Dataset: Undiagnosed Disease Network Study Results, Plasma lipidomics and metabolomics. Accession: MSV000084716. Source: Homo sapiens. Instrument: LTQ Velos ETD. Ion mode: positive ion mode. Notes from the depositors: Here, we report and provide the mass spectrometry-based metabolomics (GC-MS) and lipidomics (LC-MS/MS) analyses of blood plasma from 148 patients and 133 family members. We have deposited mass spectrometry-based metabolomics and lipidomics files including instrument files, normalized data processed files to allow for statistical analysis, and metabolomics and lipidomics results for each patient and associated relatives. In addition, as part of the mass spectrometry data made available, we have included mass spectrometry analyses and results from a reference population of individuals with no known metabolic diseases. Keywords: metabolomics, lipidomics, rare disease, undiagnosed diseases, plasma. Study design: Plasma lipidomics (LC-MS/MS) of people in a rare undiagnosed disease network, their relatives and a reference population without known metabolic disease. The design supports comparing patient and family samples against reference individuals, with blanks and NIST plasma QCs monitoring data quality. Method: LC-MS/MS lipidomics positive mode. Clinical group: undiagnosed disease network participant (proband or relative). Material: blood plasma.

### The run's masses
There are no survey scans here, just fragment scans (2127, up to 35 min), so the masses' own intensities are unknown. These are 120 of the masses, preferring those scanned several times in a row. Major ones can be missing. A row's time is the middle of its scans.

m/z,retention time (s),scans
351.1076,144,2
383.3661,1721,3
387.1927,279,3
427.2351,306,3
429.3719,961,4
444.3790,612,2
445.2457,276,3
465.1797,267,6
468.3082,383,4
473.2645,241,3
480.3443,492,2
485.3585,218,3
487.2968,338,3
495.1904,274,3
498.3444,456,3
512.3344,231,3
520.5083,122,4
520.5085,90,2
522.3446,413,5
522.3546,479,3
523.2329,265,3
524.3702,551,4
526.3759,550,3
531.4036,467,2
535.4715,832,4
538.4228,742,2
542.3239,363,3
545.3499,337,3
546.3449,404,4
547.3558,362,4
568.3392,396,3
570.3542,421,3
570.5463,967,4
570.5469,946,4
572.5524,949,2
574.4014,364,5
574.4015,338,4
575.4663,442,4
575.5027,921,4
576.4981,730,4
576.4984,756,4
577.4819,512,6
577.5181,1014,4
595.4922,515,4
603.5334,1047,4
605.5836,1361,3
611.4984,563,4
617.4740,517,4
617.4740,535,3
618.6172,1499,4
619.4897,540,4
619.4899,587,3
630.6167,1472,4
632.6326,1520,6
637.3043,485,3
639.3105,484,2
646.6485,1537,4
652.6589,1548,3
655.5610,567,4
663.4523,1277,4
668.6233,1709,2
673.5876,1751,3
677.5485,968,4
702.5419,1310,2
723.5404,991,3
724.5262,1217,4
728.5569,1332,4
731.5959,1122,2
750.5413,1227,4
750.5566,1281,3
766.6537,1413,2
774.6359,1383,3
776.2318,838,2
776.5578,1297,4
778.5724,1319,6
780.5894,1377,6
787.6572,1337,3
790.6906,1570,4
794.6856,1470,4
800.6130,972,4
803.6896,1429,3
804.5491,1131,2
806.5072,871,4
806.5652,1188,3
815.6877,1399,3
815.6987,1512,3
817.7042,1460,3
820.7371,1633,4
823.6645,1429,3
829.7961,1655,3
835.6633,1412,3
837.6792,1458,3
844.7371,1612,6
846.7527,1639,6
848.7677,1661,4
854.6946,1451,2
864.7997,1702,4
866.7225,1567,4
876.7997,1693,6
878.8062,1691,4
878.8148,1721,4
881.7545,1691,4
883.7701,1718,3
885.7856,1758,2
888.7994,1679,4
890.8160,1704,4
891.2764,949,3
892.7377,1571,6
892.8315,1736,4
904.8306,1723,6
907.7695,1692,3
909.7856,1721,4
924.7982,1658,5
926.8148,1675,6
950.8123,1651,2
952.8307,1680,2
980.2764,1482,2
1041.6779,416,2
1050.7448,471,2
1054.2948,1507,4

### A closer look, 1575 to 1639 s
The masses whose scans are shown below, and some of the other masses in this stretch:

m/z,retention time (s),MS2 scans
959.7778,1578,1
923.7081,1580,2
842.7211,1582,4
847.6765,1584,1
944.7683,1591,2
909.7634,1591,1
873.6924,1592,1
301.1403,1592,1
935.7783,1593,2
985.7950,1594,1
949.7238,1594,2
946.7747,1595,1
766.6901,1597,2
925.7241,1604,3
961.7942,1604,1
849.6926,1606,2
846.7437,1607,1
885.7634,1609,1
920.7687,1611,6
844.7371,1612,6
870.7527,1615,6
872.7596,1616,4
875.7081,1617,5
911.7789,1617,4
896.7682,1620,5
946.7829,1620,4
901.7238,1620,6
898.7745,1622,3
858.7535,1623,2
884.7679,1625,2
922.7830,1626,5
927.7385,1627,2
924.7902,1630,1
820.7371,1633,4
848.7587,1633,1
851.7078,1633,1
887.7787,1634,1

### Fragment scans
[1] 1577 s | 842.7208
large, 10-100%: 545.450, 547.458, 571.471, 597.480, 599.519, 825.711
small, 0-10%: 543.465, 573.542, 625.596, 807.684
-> Tentative composition C53H96NO6+. Some main peaks are unassigned, so the spectrum may be mixed.

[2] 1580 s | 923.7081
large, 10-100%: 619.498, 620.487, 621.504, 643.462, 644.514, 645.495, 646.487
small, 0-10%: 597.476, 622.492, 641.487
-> Tentative composition C59H96NaO6+. This ion alone may not settle the call.

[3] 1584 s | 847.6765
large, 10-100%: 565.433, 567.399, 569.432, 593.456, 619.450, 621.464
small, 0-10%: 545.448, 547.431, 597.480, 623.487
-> Ion formula C53H92NaO6+; adduct and structure open. This scan alone may not settle the call.

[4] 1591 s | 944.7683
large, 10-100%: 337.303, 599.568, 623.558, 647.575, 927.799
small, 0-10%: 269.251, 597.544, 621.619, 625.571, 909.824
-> Tentative composition C61H102NO6+.

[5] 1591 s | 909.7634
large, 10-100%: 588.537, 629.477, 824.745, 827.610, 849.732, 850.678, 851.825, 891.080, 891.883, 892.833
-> Tentative composition C57H101N2O6+. This ion alone may not settle the call.

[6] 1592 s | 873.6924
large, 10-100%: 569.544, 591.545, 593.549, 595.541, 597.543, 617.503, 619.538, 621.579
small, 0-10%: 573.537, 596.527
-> Ion formula C55H94NaO6+; adduct and structure open. This scan alone may not settle the call.

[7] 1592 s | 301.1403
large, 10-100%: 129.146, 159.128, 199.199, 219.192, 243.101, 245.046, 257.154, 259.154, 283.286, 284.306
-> Tentative composition C16H22NaO4+. This scan alone may not settle the call.

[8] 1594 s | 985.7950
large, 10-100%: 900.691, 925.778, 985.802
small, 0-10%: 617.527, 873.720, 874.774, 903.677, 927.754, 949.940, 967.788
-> Tentative composition C63H105N2O6+. This ion alone may not settle the call.

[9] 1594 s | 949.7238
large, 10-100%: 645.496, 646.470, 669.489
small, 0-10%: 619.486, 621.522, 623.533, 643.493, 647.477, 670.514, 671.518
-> Ion formula C61H98NaO6+; adduct and structure open. This scan alone may not settle the call.

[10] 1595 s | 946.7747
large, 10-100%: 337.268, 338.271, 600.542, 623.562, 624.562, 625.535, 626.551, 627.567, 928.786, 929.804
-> Tentative composition C61H102NO6+.

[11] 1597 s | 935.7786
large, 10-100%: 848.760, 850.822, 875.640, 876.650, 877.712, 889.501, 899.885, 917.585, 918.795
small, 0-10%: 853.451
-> Tentative composition C59H103N2O6+. This ion alone may not settle the call.

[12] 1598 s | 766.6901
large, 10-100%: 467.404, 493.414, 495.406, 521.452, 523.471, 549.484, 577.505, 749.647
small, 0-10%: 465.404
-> Ion formula C47H92NO6+; adduct and structure open. This scan alone may not settle the call.

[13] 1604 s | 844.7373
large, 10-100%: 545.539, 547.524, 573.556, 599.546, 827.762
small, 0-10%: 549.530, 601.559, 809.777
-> Ion formula C53H98NO6+; adduct and structure open. This scan alone may not settle the call.

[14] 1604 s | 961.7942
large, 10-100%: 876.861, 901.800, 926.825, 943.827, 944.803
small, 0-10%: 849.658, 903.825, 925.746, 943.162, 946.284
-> Tentative composition C61H105N2O6+. This ion alone may not settle the call.

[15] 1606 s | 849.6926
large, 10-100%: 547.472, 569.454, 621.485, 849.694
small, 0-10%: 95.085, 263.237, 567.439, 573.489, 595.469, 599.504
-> Tentative composition C53H94NaO6+.
Peak assignments: 849.694 = C53H94NaO6+ (precursor) | 621.485 = C39H66NaO4+ | 599.504 = C39H67O4+ | 595.469 = C37H64NaO4+ | 573.489 = C37H65O4+ | 569.454 = C35H62NaO4+ | 547.472 = C35H63O4+ | 263.237 = C18H31O+ | 95.085 = C7H11+

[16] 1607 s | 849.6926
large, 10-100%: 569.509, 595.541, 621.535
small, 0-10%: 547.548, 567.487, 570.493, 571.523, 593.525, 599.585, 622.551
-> Ion formula C53H94NaO6+; adduct and structure open. This scan alone may not settle the call.

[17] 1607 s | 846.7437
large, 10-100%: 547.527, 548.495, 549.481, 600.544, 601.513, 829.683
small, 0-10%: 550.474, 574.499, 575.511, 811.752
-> Tentative composition C53H98NO6+. What was isolated is the M+2 isotope of that ion.

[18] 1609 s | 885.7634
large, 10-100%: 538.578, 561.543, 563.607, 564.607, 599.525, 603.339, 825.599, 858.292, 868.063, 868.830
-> Tentative composition C55H101N2O6+. This ion alone may not settle the call.

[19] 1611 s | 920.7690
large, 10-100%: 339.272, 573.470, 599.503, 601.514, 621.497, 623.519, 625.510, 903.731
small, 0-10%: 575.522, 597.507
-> Tentative composition C59H102NO6+. This scan alone may not settle the call.

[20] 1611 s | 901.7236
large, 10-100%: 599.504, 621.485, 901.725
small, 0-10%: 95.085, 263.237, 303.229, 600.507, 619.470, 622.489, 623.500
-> Tentative composition C57H98NaO6+.
Peak assignments: 901.725 = C57H98NaO6+ (precursor) | 623.500 = C39H68NaO4+ | 621.485 = C39H66NaO4+ | 599.504 = C39H67O4+ | 303.229 = C18H32NaO2+ | 263.237 = C18H31O+ | 95.085 = C7H11+

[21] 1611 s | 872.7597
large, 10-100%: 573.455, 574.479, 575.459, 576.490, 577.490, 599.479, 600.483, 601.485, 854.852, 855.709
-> Ion formula C55H100NO6+; adduct and structure open. What was isolated is the M+2 isotope of that ion.

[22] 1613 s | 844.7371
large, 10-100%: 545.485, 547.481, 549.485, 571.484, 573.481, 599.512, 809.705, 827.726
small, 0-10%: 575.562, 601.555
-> Ion formula C53H98NO6+; adduct and structure open.

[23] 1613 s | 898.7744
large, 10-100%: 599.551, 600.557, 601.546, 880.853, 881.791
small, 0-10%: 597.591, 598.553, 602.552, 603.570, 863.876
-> Ion formula C57H102NO6+; adduct and structure open. What was isolated is the M+2 isotope of that ion.

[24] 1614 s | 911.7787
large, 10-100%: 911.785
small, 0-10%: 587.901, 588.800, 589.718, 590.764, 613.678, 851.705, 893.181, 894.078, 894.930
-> Tentative composition C57H103N2O6+. This ion alone may not settle the call.

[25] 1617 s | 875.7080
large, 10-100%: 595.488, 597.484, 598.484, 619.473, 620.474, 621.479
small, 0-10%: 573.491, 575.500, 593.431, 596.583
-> Tentative composition C55H96NaO6+.
Peak assignments: 597.484 = C37H66NaO4+ | 595.488 = C34H68NaO6+ | 575.500 = C35H68NaO4+

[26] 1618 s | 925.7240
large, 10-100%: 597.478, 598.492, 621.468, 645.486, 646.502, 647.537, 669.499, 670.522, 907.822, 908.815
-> Tentative composition C61H97O6+. This scan alone may not settle the call.

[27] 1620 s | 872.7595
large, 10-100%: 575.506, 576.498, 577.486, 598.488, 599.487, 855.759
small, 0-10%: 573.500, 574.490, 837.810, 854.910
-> Tentative composition C55H100NO6+. What was isolated is the M+2 isotope of that ion.

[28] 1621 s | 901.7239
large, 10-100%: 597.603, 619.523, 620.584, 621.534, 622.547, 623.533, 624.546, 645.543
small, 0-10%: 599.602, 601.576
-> Tentative composition C57H98NaO6+. This scan alone may not settle the call.

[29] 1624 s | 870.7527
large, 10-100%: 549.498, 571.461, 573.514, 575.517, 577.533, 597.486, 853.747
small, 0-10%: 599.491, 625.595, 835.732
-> Tentative composition C55H100NO6+.

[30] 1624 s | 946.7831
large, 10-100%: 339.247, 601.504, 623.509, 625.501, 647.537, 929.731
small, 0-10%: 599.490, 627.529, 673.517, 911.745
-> Tentative composition C61H104NO6+.

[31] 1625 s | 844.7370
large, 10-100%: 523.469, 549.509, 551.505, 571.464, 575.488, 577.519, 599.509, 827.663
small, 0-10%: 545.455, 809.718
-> Ion formula C53H98NO6+; adduct and structure open.

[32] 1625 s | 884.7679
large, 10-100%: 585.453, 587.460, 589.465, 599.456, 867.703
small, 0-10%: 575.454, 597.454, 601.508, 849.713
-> Tentative composition C56H102NO6+. This scan alone may not settle the call. Some main peaks are unassigned, so the spectrum may be mixed.

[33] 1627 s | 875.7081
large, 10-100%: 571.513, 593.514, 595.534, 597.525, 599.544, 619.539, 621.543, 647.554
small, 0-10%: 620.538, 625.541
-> Ion formula C55H96NaO6+; adduct and structure open. This scan alone may not settle the call.

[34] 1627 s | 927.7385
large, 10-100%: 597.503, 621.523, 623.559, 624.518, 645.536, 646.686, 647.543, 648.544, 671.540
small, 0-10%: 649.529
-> Ion formula C59H100NaO6+; adduct and structure open. This scan alone may not settle the call.

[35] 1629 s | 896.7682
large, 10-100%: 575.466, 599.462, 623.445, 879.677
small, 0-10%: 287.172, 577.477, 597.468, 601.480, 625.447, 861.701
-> Tentative composition C57H102NO6+. (p = 0.54).
Peak assignments: 575.466 = C36H63O5+

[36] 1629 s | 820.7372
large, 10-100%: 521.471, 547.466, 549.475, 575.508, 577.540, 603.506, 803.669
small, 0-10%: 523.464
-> Tentative composition C51H98NO6+. This scan alone may not settle the call. Some main peaks are unassigned, so the spectrum may be mixed.

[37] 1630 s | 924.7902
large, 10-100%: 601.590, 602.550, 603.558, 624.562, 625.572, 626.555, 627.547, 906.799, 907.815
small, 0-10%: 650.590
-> Ion formula C59H104NO6+; adduct and structure open. What was isolated is the M+2 isotope of that ion.

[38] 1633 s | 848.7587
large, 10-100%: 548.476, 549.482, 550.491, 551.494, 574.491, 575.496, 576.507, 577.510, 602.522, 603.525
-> Ion formula C53H100NO6+; adduct and structure open. What was isolated is the M+2 isotope of that ion.

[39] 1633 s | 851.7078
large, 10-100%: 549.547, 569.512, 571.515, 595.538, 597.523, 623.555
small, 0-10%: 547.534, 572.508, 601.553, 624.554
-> Tentative composition C53H96NaO6+. This scan alone may not settle the call.

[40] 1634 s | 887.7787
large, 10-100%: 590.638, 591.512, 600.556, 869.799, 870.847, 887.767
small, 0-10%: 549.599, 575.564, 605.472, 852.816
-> Tentative composition C55H103N2O6+. This ion alone may not settle the call.

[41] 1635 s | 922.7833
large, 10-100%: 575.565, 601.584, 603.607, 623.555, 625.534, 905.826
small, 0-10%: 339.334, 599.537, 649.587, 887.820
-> Tentative composition C59H104NO6+.

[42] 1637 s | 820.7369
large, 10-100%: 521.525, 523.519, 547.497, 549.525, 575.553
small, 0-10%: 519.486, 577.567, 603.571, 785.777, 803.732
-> Tentative composition C51H98NO6+. This scan alone may not settle the call.

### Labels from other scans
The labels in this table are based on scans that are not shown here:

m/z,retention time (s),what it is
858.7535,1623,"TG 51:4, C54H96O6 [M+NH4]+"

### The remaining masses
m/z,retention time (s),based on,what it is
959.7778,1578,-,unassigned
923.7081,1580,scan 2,tentatively C59H96NaO6+
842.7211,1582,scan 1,tentatively C53H96NO6+ (the spectrum may be mixed)
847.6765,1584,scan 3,probably C53H92NaO6+
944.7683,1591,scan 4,tentatively C61H102NO6+
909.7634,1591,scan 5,tentatively C57H101N2O6+
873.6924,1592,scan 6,probably C55H94NaO6+
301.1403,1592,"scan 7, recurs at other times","tentatively C16H22NaO4+ (perhaps background, or a peak's tail)"
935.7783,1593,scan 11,tentatively C59H103N2O6+
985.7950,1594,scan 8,tentatively C63H105N2O6+
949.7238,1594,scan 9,probably C61H98NaO6+
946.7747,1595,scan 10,perhaps an isotope peak of C61H102NO6+
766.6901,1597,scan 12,probably C47H92NO6+
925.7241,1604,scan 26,tentatively C61H97O6+
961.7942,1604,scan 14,tentatively C61H105N2O6+
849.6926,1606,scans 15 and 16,tentatively C53H94NaO6+
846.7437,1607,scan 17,perhaps an isotope peak of C53H98NO6+
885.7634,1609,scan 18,tentatively C55H101N2O6+
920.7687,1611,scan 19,tentatively C59H102NO6+
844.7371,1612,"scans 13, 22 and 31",probably C53H98NO6+
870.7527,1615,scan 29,tentatively C55H100NO6+
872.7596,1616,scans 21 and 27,perhaps an isotope peak of C55H100NO6+
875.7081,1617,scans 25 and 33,tentatively C55H96NaO6+
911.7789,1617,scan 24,tentatively C57H103N2O6+
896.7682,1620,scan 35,tentatively C57H102NO6+
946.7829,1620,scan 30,tentatively C61H104NO6+
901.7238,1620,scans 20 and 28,tentatively C57H98NaO6+
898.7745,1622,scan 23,perhaps an isotope peak of C57H102NO6+
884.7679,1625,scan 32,tentatively C56H102NO6+ (the spectrum may be mixed)
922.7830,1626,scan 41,tentatively C59H104NO6+
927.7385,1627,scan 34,probably C59H100NaO6+
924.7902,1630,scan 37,perhaps an isotope peak of C59H104NO6+
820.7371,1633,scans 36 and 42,tentatively C51H98NO6+ (the spectrum may be mixed)
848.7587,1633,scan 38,perhaps an isotope peak of C53H100NO6+
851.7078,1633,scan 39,tentatively C53H96NaO6+
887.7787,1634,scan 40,tentatively C55H103N2O6+